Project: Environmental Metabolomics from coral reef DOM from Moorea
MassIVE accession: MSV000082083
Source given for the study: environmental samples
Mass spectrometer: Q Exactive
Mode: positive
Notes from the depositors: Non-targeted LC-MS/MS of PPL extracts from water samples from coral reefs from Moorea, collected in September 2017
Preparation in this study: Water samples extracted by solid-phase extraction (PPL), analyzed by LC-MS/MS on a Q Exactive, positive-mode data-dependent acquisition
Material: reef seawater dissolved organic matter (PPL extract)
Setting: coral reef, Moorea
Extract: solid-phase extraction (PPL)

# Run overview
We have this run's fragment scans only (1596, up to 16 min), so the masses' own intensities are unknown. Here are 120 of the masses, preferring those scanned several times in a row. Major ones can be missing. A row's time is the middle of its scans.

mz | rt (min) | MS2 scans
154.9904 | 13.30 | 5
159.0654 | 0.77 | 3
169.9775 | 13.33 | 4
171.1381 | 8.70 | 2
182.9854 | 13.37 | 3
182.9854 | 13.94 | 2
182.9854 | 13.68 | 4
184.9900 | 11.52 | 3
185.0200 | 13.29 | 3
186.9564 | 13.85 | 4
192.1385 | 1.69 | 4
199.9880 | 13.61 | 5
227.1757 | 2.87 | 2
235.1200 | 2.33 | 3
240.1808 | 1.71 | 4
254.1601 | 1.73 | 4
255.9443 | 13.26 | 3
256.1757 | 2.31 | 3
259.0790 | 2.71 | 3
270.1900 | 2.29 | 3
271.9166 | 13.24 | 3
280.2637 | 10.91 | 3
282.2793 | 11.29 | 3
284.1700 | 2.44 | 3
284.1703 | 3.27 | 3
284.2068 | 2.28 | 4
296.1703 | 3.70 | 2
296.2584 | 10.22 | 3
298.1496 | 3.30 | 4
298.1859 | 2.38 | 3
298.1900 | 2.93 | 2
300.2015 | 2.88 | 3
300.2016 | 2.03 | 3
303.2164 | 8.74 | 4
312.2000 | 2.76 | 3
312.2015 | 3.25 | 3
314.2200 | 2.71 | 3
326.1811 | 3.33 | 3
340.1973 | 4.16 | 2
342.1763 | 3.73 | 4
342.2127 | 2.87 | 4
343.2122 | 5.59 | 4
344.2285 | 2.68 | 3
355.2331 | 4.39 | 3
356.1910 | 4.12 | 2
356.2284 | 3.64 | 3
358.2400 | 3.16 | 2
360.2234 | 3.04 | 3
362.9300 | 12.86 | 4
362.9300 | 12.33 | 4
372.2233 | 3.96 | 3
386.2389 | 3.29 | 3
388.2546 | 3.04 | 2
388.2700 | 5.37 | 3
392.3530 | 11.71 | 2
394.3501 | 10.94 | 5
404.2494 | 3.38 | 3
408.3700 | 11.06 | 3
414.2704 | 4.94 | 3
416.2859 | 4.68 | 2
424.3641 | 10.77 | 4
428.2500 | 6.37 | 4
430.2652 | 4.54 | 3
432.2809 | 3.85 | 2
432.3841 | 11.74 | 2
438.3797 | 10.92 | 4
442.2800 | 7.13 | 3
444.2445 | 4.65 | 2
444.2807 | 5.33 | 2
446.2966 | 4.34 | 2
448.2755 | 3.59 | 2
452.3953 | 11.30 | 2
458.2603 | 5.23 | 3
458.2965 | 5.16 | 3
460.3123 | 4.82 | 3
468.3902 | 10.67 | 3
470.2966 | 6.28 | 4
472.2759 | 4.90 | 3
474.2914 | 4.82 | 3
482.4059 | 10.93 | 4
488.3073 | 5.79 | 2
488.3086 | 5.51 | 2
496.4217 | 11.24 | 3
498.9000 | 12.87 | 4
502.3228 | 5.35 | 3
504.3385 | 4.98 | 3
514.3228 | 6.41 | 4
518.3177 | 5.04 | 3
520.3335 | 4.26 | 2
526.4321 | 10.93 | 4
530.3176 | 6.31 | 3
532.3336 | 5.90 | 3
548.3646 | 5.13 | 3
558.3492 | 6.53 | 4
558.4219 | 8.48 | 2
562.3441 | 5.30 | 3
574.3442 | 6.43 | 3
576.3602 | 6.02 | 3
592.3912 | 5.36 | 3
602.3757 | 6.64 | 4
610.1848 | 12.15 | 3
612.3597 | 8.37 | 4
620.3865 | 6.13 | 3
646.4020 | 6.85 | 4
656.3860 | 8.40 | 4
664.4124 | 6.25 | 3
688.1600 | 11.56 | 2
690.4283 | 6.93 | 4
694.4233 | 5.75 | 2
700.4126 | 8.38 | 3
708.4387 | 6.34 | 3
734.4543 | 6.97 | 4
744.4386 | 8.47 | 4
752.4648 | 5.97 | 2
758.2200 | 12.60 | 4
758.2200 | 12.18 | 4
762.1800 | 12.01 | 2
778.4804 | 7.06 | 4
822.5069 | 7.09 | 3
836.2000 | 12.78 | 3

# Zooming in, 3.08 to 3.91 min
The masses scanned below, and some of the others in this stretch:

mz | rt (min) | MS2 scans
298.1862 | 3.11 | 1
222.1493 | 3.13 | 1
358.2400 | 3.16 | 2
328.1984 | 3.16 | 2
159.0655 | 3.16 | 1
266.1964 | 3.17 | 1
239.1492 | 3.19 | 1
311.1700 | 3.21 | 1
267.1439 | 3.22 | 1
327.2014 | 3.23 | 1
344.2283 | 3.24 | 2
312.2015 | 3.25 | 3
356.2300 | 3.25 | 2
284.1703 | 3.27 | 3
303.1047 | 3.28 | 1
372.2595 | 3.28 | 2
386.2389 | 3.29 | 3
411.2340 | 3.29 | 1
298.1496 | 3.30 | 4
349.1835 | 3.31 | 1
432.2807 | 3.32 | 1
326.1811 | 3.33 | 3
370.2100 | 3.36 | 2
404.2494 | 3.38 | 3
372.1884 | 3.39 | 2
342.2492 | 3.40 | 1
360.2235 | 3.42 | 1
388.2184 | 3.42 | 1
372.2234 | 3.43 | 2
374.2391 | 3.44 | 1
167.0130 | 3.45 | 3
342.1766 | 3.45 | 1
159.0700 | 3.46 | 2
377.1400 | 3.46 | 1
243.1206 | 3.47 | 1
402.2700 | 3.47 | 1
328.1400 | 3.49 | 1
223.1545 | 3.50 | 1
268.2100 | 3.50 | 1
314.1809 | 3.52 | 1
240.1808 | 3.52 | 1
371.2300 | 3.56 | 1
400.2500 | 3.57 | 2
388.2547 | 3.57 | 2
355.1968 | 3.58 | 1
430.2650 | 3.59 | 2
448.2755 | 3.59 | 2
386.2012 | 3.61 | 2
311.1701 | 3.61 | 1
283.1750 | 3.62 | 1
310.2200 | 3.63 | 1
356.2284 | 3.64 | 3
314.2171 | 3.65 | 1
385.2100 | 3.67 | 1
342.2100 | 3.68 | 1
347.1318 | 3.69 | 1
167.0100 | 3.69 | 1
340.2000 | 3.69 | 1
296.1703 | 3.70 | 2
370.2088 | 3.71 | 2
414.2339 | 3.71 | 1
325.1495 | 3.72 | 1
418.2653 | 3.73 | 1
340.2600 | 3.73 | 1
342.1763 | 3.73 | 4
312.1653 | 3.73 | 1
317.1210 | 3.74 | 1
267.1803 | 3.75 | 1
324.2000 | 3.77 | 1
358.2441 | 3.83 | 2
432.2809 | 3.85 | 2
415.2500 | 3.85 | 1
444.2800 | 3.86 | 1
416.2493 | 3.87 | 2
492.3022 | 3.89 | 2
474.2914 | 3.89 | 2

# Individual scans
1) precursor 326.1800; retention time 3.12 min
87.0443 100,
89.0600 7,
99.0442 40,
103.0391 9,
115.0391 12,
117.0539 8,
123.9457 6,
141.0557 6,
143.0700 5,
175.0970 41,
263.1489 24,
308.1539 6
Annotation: Ion C13H28NO8+, likely [M+NH4]+ of C13H24O8; structure open.
Annotated peaks:
  m/z 263.1489 C12H23O6+ loss of CH5NO2
  m/z 175.0970 C8H15O4+
  m/z 143.0700 C7H11O3+
  m/z 141.0557 C7H9O3+
  m/z 117.0539 C5H9O3+
  m/z 115.0391 C5H7O3+
  m/z 103.0391 C4H7O3+
  m/z 99.0442 C5H7O2+
  m/z 89.0600 C4H9O2+
  m/z 87.0443 C4H7O2+

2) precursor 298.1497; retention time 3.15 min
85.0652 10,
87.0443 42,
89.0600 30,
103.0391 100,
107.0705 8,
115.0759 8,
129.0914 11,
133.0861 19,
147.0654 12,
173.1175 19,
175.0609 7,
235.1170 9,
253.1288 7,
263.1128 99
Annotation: Best ion formula, uncertain: C11H24NO8+.
Annotated peaks:
  m/z 263.1128 C11H19O7+ loss of H2O + NH3
  m/z 253.1288 C10H21O7+ loss of CH3NO
  m/z 235.1170 C10H19O6+ loss of CH5NO2
  m/z 173.1175 C9H17O3+
  m/z 147.0654 C6H11O4+
  m/z 129.0914 C7H13O2+
  m/z 115.0759 C6H11O2+
  m/z 107.0705 C4H11O3+
  m/z 103.0391 C4H7O3+
  m/z 89.0600 C4H9O2+
  m/z 87.0443 C4H7O2+
  m/z 85.0652 C5H9O+

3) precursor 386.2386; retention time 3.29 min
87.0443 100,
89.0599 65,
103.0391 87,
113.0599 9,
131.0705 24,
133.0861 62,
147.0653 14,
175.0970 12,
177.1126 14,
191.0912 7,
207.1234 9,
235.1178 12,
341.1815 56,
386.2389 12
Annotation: Ion C16H36NO9+, likely [M+NH4]+ of C16H32O9; structure open.
Possible structures for C16H32O9 [M+NH4]+ (probability):
  CCOC(=O)COCCOCCOCCOCCOCCOCCO, p=16%
  none of these, p=84%
Annotated peaks:
  m/z 386.2389 precursor
  m/z 341.1815 C14H29O9+ loss of C2H7N
  m/z 207.1234 C9H19O5+
  m/z 191.0912 C8H15O5+
  m/z 175.0970 C8H15O4+
  m/z 147.0653 C6H11O4+
  m/z 131.0705 C6H11O3+
  m/z 113.0599 C6H9O2+
  m/z 103.0391 C4H7O3+
  m/z 89.0599 C4H9O2+
  m/z 87.0443 C4H7O2+

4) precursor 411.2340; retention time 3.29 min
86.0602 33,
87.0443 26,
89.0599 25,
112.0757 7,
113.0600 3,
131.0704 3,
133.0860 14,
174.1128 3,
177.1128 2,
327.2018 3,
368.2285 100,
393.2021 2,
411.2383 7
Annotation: Precursor loses HNCO to 368.2285. Ranked ion formulas (unconfirmed): C17H35N2O9+ 0.77. If C17H35N2O9+: peaks explained: 368.2285 C16H34NO8+, 112.0757 C6H10NO+, 89.0599 C4H9O2+, 87.0443 C4H7O2+, 86.0602 C4H8NO+. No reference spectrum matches.

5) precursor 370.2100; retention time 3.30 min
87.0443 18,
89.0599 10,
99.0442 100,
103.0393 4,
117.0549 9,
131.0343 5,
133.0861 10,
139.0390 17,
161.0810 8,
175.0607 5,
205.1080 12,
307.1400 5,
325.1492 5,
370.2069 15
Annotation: Small ions: 161.0810 C7H13O4+, 139.0390 C7H7O3+, 131.0343 C5H7O4+, 117.0549 C5H9O3+, 99.0442 C5H7O2+, 89.0599 C4H9O2+, 87.0443 C4H7O2+. No formula scored well. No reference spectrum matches.

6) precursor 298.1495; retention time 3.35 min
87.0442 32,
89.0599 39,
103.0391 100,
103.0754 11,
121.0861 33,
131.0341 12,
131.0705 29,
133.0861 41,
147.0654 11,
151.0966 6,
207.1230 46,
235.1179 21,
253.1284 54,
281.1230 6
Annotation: Ion C11H24NO8+, likely [M+NH4]+ of C11H20O8; structure open. Class: Carboxylic acids and derivatives. A better scan would help confirm this.
Possible structures for C11H20O8 [M+NH4]+ (probability):
  COC(=O)COCCOCCOCCOCC(=O)O, p=45%
  none of these, p=55%
Annotated peaks:
  m/z 281.1230 C11H21O8+ loss of NH3
  m/z 253.1284 C10H21O7+ loss of CH3NO
  m/z 235.1179 C10H19O6+ loss of CH5NO2
  m/z 207.1230 C9H19O5+ loss of C2H5NO3
  m/z 151.0966 C6H15O4+
  m/z 147.0654 C6H11O4+
  m/z 131.0705 C6H11O3+
  m/z 131.0341 C5H7O4+
  m/z 121.0861 C5H13O3+
  m/z 103.0754 C5H11O2+
  m/z 103.0391 C4H7O3+
  m/z 89.0599 C4H9O2+
  m/z 87.0442 C4H7O2+

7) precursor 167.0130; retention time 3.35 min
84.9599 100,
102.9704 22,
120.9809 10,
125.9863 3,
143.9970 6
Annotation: Likely inorganic or metal-containing ion.

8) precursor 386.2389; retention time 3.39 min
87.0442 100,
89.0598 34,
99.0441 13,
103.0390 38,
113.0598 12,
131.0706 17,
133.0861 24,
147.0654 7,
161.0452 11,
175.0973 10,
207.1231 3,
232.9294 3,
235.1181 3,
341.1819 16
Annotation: Ion C16H36NO9+, likely [M+NH4]+ of C16H32O9; structure open.
Possible structures for C16H32O9 [M+NH4]+ (probability):
  CCOC(=O)COCCOCCOCCOCCOCCOCCO, p=11%
  OCCOCCOCCOC=COCCOCCOCCOCCO (in silico), p=3%
  none of these, p=86%
Annotated peaks:
  m/z 341.1819 C14H29O9+ loss of C2H7N
  m/z 175.0973 C8H15O4+
  m/z 161.0452 C6H9O5+
  m/z 147.0654 C6H11O4+
  m/z 131.0706 C6H11O3+
  m/z 113.0598 C6H9O2+
  m/z 103.0390 C4H7O3+
  m/z 99.0441 C5H7O2+
  m/z 89.0598 C4H9O2+
  m/z 87.0442 C4H7O2+

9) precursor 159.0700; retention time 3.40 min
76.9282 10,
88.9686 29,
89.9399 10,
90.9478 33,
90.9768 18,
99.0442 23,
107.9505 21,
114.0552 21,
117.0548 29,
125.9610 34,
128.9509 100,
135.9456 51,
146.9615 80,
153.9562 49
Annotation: Likely inorganic or metal-containing ion. A better scan would help confirm this.

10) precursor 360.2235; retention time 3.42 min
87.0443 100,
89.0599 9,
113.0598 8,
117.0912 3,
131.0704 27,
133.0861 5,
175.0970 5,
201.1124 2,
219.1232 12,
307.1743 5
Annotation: Small ions: 131.0704 C6H11O3+, 113.0598 C6H9O2+, 89.0599 C4H9O2+, 87.0443 C4H7O2+. No formula scored well. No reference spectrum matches.

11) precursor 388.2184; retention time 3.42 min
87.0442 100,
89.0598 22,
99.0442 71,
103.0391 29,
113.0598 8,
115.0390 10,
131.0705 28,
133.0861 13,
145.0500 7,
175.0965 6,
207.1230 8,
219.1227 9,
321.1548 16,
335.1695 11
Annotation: Best ion formula, uncertain: C15H34NO10+. The call may need more than this one scan.
Annotated peaks:
  m/z 335.1695 C15H27O8+ loss of 2 H2O + NH3
  m/z 321.1548 C14H25O8+
  m/z 207.1230 C9H19O5+
  m/z 175.0965 C8H15O4+
  m/z 145.0500 C6H9O4+
  m/z 131.0705 C6H11O3+
  m/z 115.0390 C5H7O3+
  m/z 113.0598 C6H9O2+
  m/z 103.0391 C4H7O3+
  m/z 99.0442 C5H7O2+
  m/z 89.0598 C4H9O2+
  m/z 87.0442 C4H7O2+

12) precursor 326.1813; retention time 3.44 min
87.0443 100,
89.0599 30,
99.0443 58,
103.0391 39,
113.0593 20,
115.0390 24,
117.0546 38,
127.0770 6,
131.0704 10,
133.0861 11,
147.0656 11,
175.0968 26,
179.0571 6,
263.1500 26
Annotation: Ion C13H28NO8+, likely [M+NH4]+ of C13H24O8; structure open.
Annotated peaks:
  m/z 263.1500 C12H23O6+ loss of CH5NO2
  m/z 175.0968 C8H15O4+
  m/z 147.0656 C6H11O4+
  m/z 131.0704 C6H11O3+
  m/z 117.0546 C5H9O3+
  m/z 115.0390 C5H7O3+
  m/z 113.0593 C6H9O2+
  m/z 103.0391 C4H7O3+
  m/z 99.0443 C5H7O2+
  m/z 89.0599 C4H9O2+
  m/z 87.0443 C4H7O2+

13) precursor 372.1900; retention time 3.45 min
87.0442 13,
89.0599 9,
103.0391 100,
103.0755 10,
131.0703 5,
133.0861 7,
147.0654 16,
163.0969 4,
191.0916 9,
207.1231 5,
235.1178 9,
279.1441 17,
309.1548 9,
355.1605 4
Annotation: Small ions: 147.0654 C6H11O4+, 131.0703 C6H11O3+, 103.0755 C5H11O2+, 103.0391 C4H7O3+, 89.0599 C4H9O2+, 87.0442 C4H7O2+. Ranked ion formulas (unconfirmed): C18H27N3NaO4+ 0.11. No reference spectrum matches.

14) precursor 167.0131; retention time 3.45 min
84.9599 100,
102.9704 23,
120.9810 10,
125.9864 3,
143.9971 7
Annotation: Likely inorganic or metal-containing ion.

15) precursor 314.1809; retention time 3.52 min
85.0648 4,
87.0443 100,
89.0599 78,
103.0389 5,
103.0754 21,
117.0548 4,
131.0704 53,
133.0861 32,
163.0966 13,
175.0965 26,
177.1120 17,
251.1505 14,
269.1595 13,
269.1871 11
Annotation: Best ion formula, uncertain: C12H28NO8+. Another ion of the same compound would help confirm this.
Annotated peaks:
  m/z 269.1595 C11H25O7+ loss of CH3NO
  m/z 163.0966 C7H15O4+
  m/z 131.0704 C6H11O3+
  m/z 103.0754 C5H11O2+
  m/z 103.0389 C4H7O3+
  m/z 89.0599 C4H9O2+
  m/z 87.0443 C4H7O2+

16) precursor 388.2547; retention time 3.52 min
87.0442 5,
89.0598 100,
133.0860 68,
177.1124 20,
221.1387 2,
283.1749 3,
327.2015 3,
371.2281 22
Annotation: Best structure, with high confidence: Octaethylene glycol, OCCOCCOCCOCCOCCOCCOCCOCCO (C16H34O9, [M+NH4]+).
Possible structures for C16H34O9 [M+NH4]+ (probability):
  Octaethylene glycol, OCCOCCOCCOCCOCCOCCOCCOCCO, p=91%
  none of these, p=9%
Annotated peaks:
  m/z 371.2281 C16H35O9+ loss of NH3
  m/z 89.0598 C4H9O2+ (*CCOCCO)
  m/z 87.0442 C4H7O2+

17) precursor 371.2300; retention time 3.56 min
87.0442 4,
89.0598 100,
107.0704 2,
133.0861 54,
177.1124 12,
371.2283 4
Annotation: Best structure, with high confidence: Octaethylene glycol, OCCOCCOCCOCCOCCOCCOCCOCCO (C16H34O9, [M+H]+). Class: Organooxygen compounds.
Possible structures for C16H34O9 [M+H]+ (probability):
  Octaethylene glycol, OCCOCCOCCOCCOCCOCCOCCOCCO, p=92%
  none of these, p=8%
Annotated peaks:
  m/z 371.2283 precursor
  m/z 89.0598 C4H9O2+ (*CCOCCO)
  m/z 87.0442 C4H7O2+

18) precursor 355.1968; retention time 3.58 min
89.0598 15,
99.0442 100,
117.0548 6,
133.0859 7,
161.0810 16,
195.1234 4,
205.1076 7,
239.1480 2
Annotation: Ion formula C15H31O9+; adduct and structure open. Class: Carboxylic acids and derivatives.
Annotated peaks:
  m/z 205.1076 C9H17O5+
  m/z 161.0810 C7H13O4+
  m/z 117.0548 C5H9O3+
  m/z 99.0442 C5H7O2+
  m/z 89.0598 C4H9O2+

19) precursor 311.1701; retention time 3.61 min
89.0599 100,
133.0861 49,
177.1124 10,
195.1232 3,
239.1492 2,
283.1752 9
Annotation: Ion formula C13H27O8+; adduct and structure open.
Annotated peaks:
  m/z 283.1752 C12H27O7+ loss of CO
  m/z 89.0599 C4H9O2+

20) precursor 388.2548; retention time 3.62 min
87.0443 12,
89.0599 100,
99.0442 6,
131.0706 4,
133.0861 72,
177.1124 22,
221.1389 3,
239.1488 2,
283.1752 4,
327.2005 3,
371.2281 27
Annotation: Best structure, with high confidence: Octaethylene glycol, OCCOCCOCCOCCOCCOCCOCCOCCO (C16H34O9, [M+NH4]+). Class: Organooxygen compounds.
Possible structures for C16H34O9 [M+NH4]+ (probability):
  Octaethylene glycol, OCCOCCOCCOCCOCCOCCOCCOCCO, p=90%
  none of these, p=10%
Annotated peaks:
  m/z 371.2281 C16H35O9+ loss of NH3
  m/z 99.0442 C5H7O2+
  m/z 89.0599 C4H9O2+ (*CCOCCO)
  m/z 87.0443 C4H7O2+

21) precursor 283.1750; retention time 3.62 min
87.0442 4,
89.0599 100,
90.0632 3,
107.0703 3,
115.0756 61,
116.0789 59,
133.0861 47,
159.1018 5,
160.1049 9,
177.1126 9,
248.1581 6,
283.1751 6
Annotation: Ion formula C12H27O7+; adduct and structure open.
Annotated peaks:
  m/z 283.1751 precursor
  m/z 115.0756 C6H11O2+
  m/z 89.0599 C4H9O2+
  m/z 87.0442 C4H7O2+

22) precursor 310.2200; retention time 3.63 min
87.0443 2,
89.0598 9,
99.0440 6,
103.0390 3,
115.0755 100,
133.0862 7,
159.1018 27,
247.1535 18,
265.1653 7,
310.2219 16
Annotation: Small ions: 99.0440 C5H7O2+, 89.0598 C4H9O2+. No formula scored well. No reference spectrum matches.

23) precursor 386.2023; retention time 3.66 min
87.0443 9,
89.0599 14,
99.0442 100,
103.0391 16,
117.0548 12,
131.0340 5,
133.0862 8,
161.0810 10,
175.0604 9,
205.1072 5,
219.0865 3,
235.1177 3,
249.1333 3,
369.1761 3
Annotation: Ion C15H32NO10+, likely [M+NH4]+ of C15H28O10; structure open.
Annotated peaks:
  m/z 205.1072 C9H17O5+
  m/z 175.0604 C7H11O5+
  m/z 161.0810 C7H13O4+
  m/z 131.0340 C5H7O4+
  m/z 117.0548 C5H9O3+
  m/z 103.0391 C4H7O3+
  m/z 99.0442 C5H7O2+
  m/z 89.0599 C4H9O2+
  m/z 87.0443 C4H7O2+

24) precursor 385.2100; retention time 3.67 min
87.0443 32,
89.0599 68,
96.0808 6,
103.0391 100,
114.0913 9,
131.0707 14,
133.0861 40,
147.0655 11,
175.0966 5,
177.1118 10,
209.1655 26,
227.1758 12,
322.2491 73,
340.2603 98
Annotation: Small ions: 147.0655 C6H11O4+, 131.0707 C6H11O3+, 114.0913 C6H12NO+, 103.0391 C4H7O3+, 96.0808 C6H10N+, 89.0599 C4H9O2+, 87.0443 C4H7O2+. Commonly read as 89.0599 (polyethylene glycol unit), though other structures fit. No formula scored well. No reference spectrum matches.

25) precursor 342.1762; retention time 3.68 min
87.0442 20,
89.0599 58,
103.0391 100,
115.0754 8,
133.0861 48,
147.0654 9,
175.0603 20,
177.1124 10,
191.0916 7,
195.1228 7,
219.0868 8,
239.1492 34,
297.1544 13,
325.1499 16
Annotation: Ion C13H28NO9+, likely [M+NH4]+ of C13H24O9; structure open.
Annotated peaks:
  m/z 325.1499 C13H25O9+ loss of NH3
  m/z 297.1544 C12H25O8+ loss of CH3NO
  m/z 239.1492 C10H23O6+
  m/z 195.1228 C8H19O5+
  m/z 191.0916 C8H15O5+
  m/z 175.0603 C7H11O5+
  m/z 147.0654 C6H11O4+
  m/z 115.0754 C6H11O2+
  m/z 103.0391 C4H7O3+
  m/z 89.0599 C4H9O2+
  m/z 87.0442 C4H7O2+

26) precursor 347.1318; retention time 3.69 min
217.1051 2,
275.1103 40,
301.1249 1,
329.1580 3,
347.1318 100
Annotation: Comes out with scan 25, and together they fit one molecule, C13H24O9, as [M+NH4]+ there and [M+Na]+ here. So this ion is probably C13H24NaO9+.
Possible structures for C13H24O9 [M+Na]+ (probability):
  CC(OCCOCCOCCOCCOCC(=O)O)C(=O)O (in silico), p=6%
  COC(=O)COCCOCCOCCOCCOCC(=O)O, p=4%
  none of these, p=90%
Annotated peaks:
  m/z 347.1318 precursor
  m/z 275.1103 C10H20NaO7+ loss of C3H4O2
  m/z 217.1051 C8H18NaO5+

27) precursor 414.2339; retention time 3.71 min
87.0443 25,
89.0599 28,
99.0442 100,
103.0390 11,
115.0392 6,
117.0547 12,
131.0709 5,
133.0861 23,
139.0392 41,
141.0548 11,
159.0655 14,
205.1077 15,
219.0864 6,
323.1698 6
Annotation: Ion C17H36NO10+, likely [M+NH4]+ of C17H32O10; structure open.
Annotated peaks:
  m/z 323.1698 C14H27O8+ loss of C3H9NO2
  m/z 219.0864 C9H15O6+
  m/z 205.1077 C9H17O5+
  m/z 159.0655 C7H11O4+
  m/z 141.0548 C7H9O3+
  m/z 139.0392 C7H7O3+
  m/z 131.0709 C6H11O3+
  m/z 117.0547 C5H9O3+
  m/z 115.0392 C5H7O3+
  m/z 103.0390 C4H7O3+
  m/z 99.0442 C5H7O2+
  m/z 89.0599 C4H9O2+
  m/z 87.0443 C4H7O2+

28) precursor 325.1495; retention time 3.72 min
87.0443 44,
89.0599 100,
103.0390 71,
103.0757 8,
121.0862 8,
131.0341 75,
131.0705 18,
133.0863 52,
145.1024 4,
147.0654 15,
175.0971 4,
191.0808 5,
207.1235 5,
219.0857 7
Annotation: Comes out with scan 25, and together they fit one molecule, C13H24O9, as [M+NH4]+ there and [M+H]+ here. So this ion is probably C13H25O9+.
Annotated peaks:
  m/z 219.0857 C9H15O6+
  m/z 207.1235 C9H19O5+
  m/z 175.0971 C8H15O4+
  m/z 147.0654 C6H11O4+
  m/z 131.0705 C6H11O3+
  m/z 131.0341 C5H7O4+
  m/z 121.0862 C5H13O3+
  m/z 103.0757 C5H11O2+
  m/z 103.0390 C4H7O3+
  m/z 89.0599 C4H9O2+
  m/z 87.0443 C4H7O2+

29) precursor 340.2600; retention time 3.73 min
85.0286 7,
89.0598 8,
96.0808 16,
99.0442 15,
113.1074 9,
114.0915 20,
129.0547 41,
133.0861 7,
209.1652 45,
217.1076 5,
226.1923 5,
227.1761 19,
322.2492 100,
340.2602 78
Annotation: Ion formula C18H34N3O3+; adduct and structure open.
Annotated peaks:
  m/z 340.2602 precursor
  m/z 322.2492 C18H32N3O2+ loss of H2O
  m/z 227.1761 C12H23N2O2+
  m/z 226.1923 C12H24N3O+
  m/z 209.1652 C12H21N2O+
  m/z 129.0547 C6H9O3+
  m/z 114.0915 C6H12NO+
  m/z 113.1074 C6H13N2+
  m/z 99.0442 C5H7O2+
  m/z 96.0808 C6H10N+
  m/z 85.0286 C4H5O2+

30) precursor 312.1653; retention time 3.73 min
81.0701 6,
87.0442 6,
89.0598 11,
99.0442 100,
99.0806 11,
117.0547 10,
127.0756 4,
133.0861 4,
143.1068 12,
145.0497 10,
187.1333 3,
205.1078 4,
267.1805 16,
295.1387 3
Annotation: Ion C12H26NO8+, likely [M+NH4]+ of C12H22O8; structure open.
Possible structures for C12H22O8 [M+NH4]+ (probability):
  O=C(O)CCOCCOCCOCCOCCC(=O)O, p=26%
  none of these, p=74%
Annotated peaks:
  m/z 145.0497 C6H9O4+
  m/z 143.1068 C8H15O2+
  m/z 127.0756 C7H11O2+
  m/z 117.0547 C5H9O3+
  m/z 99.0806 C6H11O+
  m/z 99.0442 C5H7O2+
  m/z 89.0598 C4H9O2+
  m/z 87.0442 C4H7O2+
  m/z 81.0701 C6H9+

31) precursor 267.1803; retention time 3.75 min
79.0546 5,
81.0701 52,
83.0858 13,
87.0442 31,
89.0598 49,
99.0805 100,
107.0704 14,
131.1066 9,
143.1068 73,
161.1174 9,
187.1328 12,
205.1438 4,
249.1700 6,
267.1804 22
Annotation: Ion formula C12H27O6+; adduct and structure open. Class: Organooxygen compounds.
Annotated peaks:
  m/z 267.1804 precursor
  m/z 249.1700 C12H25O5+ loss of H2O
  m/z 187.1328 C10H19O3+
  m/z 161.1174 C8H17O3+
  m/z 143.1068 C8H15O2+
  m/z 131.1066 C7H15O2+
  m/z 107.0704 C4H11O3+
  m/z 99.0805 C6H11O+
  m/z 89.0598 C4H9O2+
  m/z 87.0442 C4H7O2+
  m/z 83.0858 C6H11+
  m/z 81.0701 C6H9+
  m/z 79.0546 C6H7+

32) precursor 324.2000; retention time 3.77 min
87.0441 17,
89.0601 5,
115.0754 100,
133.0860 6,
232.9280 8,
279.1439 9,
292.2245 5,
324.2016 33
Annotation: Small ions: 115.0754 C6H11O2+, 87.0441 C4H7O2+. Ranked ion formulas (unconfirmed): C18H30NO2S+ 0.11. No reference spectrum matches.

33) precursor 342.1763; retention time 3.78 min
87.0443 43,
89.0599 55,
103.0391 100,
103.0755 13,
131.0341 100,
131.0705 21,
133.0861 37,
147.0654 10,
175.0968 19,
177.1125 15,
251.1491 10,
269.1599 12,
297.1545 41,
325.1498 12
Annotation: Ion C13H28NO9+, likely [M+NH4]+ of C13H24O9; structure open.
Annotated peaks:
  m/z 325.1498 C13H25O9+ loss of NH3
  m/z 297.1545 C12H25O8+ loss of CH3NO
  m/z 269.1599 C11H25O7+ loss of C2H3NO2
  m/z 251.1491 C11H23O6+ loss of C2H5NO3
  m/z 175.0968 C8H15O4+
  m/z 147.0654 C6H11O4+
  m/z 131.0705 C6H11O3+
  m/z 131.0341 C5H7O4+
  m/z 103.0755 C5H11O2+
  m/z 103.0391 C4H7O3+
  m/z 89.0599 C4H9O2+
  m/z 87.0443 C4H7O2+

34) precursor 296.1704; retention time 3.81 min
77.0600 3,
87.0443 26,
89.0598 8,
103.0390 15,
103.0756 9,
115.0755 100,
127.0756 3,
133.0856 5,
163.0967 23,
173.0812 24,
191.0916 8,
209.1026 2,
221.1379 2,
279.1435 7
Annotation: Ion C12H26NO7+, likely [M+NH4]+ of C12H22O7; structure open.
Possible structures for C12H22O7 [M+NH4]+ (probability):
  1,4,7,10,13,16-hexaoxacyclooctadecan-2-one, O=C1COCCOCCOCCOCCOCCO1, p=27%
  none of these, p=73%
Annotated peaks:
  m/z 279.1435 C12H23O7+ loss of NH3
  m/z 191.0916 C8H15O5+
  m/z 163.0967 C7H15O4+
  m/z 115.0755 C6H11O2+
  m/z 103.0756 C5H11O2+
  m/z 103.0390 C4H7O3+
  m/z 89.0598 C4H9O2+
  m/z 87.0443 C4H7O2+

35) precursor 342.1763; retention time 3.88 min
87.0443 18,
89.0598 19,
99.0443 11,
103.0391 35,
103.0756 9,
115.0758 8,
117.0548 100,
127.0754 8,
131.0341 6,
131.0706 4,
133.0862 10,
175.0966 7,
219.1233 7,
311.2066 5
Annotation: Ion C13H28NO9+, likely [M+NH4]+ of C13H24O9; structure open.
Annotated peaks:
  m/z 219.1233 C10H19O5+
  m/z 175.0966 C8H15O4+
  m/z 131.0706 C6H11O3+
  m/z 131.0341 C5H7O4+
  m/z 127.0754 C7H11O2+
  m/z 117.0548 C5H9O3+
  m/z 115.0758 C6H11O2+
  m/z 103.0756 C5H11O2+
  m/z 103.0391 C4H7O3+
  m/z 99.0443 C5H7O2+
  m/z 89.0598 C4H9O2+
  m/z 87.0443 C4H7O2+

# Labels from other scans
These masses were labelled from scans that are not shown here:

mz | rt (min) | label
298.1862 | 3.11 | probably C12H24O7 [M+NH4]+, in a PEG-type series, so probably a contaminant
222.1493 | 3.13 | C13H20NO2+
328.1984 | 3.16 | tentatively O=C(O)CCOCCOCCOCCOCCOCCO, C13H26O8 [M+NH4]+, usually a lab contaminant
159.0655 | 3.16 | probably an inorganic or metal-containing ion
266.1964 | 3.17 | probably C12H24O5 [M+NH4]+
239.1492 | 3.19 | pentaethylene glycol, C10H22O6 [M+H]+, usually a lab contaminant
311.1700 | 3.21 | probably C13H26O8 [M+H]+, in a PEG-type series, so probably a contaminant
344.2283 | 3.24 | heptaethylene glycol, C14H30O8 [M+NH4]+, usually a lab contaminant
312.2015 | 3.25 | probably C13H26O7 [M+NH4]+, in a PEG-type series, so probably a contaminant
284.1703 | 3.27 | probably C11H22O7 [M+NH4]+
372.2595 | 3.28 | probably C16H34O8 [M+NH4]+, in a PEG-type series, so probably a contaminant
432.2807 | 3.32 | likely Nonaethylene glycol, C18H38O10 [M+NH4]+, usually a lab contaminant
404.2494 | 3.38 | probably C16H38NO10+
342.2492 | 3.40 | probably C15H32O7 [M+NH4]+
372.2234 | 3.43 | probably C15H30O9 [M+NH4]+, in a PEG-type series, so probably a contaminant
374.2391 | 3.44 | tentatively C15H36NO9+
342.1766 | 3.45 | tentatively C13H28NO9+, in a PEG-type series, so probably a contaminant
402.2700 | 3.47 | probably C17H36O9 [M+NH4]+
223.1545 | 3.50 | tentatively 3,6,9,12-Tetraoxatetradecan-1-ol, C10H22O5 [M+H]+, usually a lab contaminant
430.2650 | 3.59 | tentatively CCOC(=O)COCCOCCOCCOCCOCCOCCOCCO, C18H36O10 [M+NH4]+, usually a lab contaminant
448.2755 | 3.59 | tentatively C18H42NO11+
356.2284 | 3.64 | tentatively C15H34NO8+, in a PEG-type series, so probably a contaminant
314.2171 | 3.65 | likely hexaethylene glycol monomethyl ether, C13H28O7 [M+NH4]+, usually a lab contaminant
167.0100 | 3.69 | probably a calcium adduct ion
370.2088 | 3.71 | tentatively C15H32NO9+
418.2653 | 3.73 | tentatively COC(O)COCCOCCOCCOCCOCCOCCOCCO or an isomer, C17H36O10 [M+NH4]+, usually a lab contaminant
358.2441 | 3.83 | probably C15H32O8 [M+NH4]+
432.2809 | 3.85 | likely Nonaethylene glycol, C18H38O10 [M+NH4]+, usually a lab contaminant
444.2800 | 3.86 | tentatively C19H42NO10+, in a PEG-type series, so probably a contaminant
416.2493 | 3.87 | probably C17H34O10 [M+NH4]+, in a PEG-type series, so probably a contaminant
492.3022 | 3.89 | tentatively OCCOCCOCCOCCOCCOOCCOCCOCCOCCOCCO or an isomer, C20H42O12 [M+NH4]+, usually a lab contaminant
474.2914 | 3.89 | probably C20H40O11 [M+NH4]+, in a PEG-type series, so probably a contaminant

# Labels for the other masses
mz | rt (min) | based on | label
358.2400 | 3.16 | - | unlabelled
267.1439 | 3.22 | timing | probably [M+H]+ of the molecule that gives 284.1703 (C11H22O7)
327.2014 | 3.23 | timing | probably [M+H]+ of the molecule that gives 344.2283 (heptaethylene glycol), usually a lab contaminant
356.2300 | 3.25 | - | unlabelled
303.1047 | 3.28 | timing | probably [M+Na]+ of the molecule that gives 298.1496 (C11H20O8), in a PEG-type series, so probably a contaminant
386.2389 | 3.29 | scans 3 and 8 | probably C16H32O9 [M+NH4]+, in a PEG-type series, so probably a contaminant
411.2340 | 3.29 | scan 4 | unlabelled
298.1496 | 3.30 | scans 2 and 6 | probably C11H20O8 [M+NH4]+, in a PEG-type series, so probably a contaminant
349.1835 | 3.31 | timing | probably [M+Na]+ of the molecule that gives 344.2283 (heptaethylene glycol), usually a lab contaminant
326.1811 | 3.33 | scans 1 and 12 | probably C13H24O8 [M+NH4]+
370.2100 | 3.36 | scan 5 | unlabelled
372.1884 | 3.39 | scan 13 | unlabelled
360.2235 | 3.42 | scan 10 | unlabelled
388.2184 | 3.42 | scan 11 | tentatively C15H34NO10+
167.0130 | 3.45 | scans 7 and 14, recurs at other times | probably an inorganic or metal-containing ion (perhaps background, or a peak's tail)
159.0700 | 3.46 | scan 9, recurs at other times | probably an inorganic or metal-containing ion (perhaps background, or a peak's tail)
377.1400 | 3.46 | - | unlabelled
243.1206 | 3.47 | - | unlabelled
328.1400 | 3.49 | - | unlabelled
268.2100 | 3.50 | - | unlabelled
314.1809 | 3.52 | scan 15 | tentatively C12H28NO8+
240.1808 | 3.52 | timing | probably [M+NH4]+ of the molecule that gives 223.1545 (tentatively 3,6,9,12-Tetraoxatetradecan-1-ol), usually a lab contaminant
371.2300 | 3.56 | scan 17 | Octaethylene glycol, C16H34O9 [M+H]+, usually a lab contaminant
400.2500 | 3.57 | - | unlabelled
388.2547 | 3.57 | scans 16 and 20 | Octaethylene glycol, C16H34O9 [M+NH4]+, usually a lab contaminant
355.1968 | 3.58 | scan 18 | C15H31O9+, in a PEG-type series, so probably a contaminant
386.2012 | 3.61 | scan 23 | probably C15H28O10 [M+NH4]+, in a PEG-type series, so probably a contaminant
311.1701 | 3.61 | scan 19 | C13H27O8+, in a PEG-type series, so probably a contaminant
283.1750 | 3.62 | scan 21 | C12H27O7+
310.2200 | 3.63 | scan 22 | unlabelled
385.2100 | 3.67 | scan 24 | unlabelled
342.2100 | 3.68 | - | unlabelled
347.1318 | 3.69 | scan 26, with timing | probably [M+Na]+ of the molecule that gives 342.1763 (C13H24O9), in a PEG-type series, so probably a contaminant
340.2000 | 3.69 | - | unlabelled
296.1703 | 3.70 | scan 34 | probably C12H22O7 [M+NH4]+, in a PEG-type series, so probably a contaminant
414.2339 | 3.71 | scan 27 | probably C17H32O10 [M+NH4]+
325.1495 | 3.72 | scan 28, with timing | probably [M+H]+ of the molecule that gives 342.1763 (C13H24O9), in a PEG-type series, so probably a contaminant
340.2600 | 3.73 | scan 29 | C18H34N3O3+
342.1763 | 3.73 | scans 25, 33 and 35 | probably C13H24O9 [M+NH4]+, in a PEG-type series, so probably a contaminant
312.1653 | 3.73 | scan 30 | probably C12H22O8 [M+NH4]+, in a PEG-type series, so probably a contaminant
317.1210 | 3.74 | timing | probably [M+Na]+ of the molecule that gives 312.1653 (C12H22O8), in a PEG-type series, so probably a contaminant
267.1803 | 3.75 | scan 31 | C12H27O6+, in a PEG-type series, so probably a contaminant
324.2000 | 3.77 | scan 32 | unlabelled
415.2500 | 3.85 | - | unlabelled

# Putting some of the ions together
- At 3.24 min, 3 masses probably come from one molecule, heptaethylene glycol (C14H30O8), usually a lab contaminant: 344.2283 [M+NH4]+, 327.2014 [M+H]+ and 349.1835 [M+Na]+.
- At 3.27 min, 2 masses probably come from one molecule, C11H22O7: 284.1703 [M+NH4]+ and 267.1439 [M+H]+.
- At 3.30 min, 2 masses probably come from one molecule, C11H20O8, in a PEG-type series, so probably a contaminant: 298.1496 [M+NH4]+ and 303.1047 [M+Na]+.
- At 3.50 min, 2 masses probably come from one molecule, tentatively 3,6,9,12-Tetraoxatetradecan-1-ol (C10H22O5), usually a lab contaminant: 223.1545 [M+H]+ and 240.1808 [M+NH4]+.
- At 3.73 min, 3 masses probably come from one molecule, C13H24O9, in a PEG-type series, so probably a contaminant: 342.1763 [M+NH4]+, 325.1495 [M+H]+ and 347.1318 [M+Na]+.
- At 3.73 min, 2 masses probably come from one molecule, C12H22O8, in a PEG-type series, so probably a contaminant: 312.1653 [M+NH4]+ and 317.1210 [M+Na]+.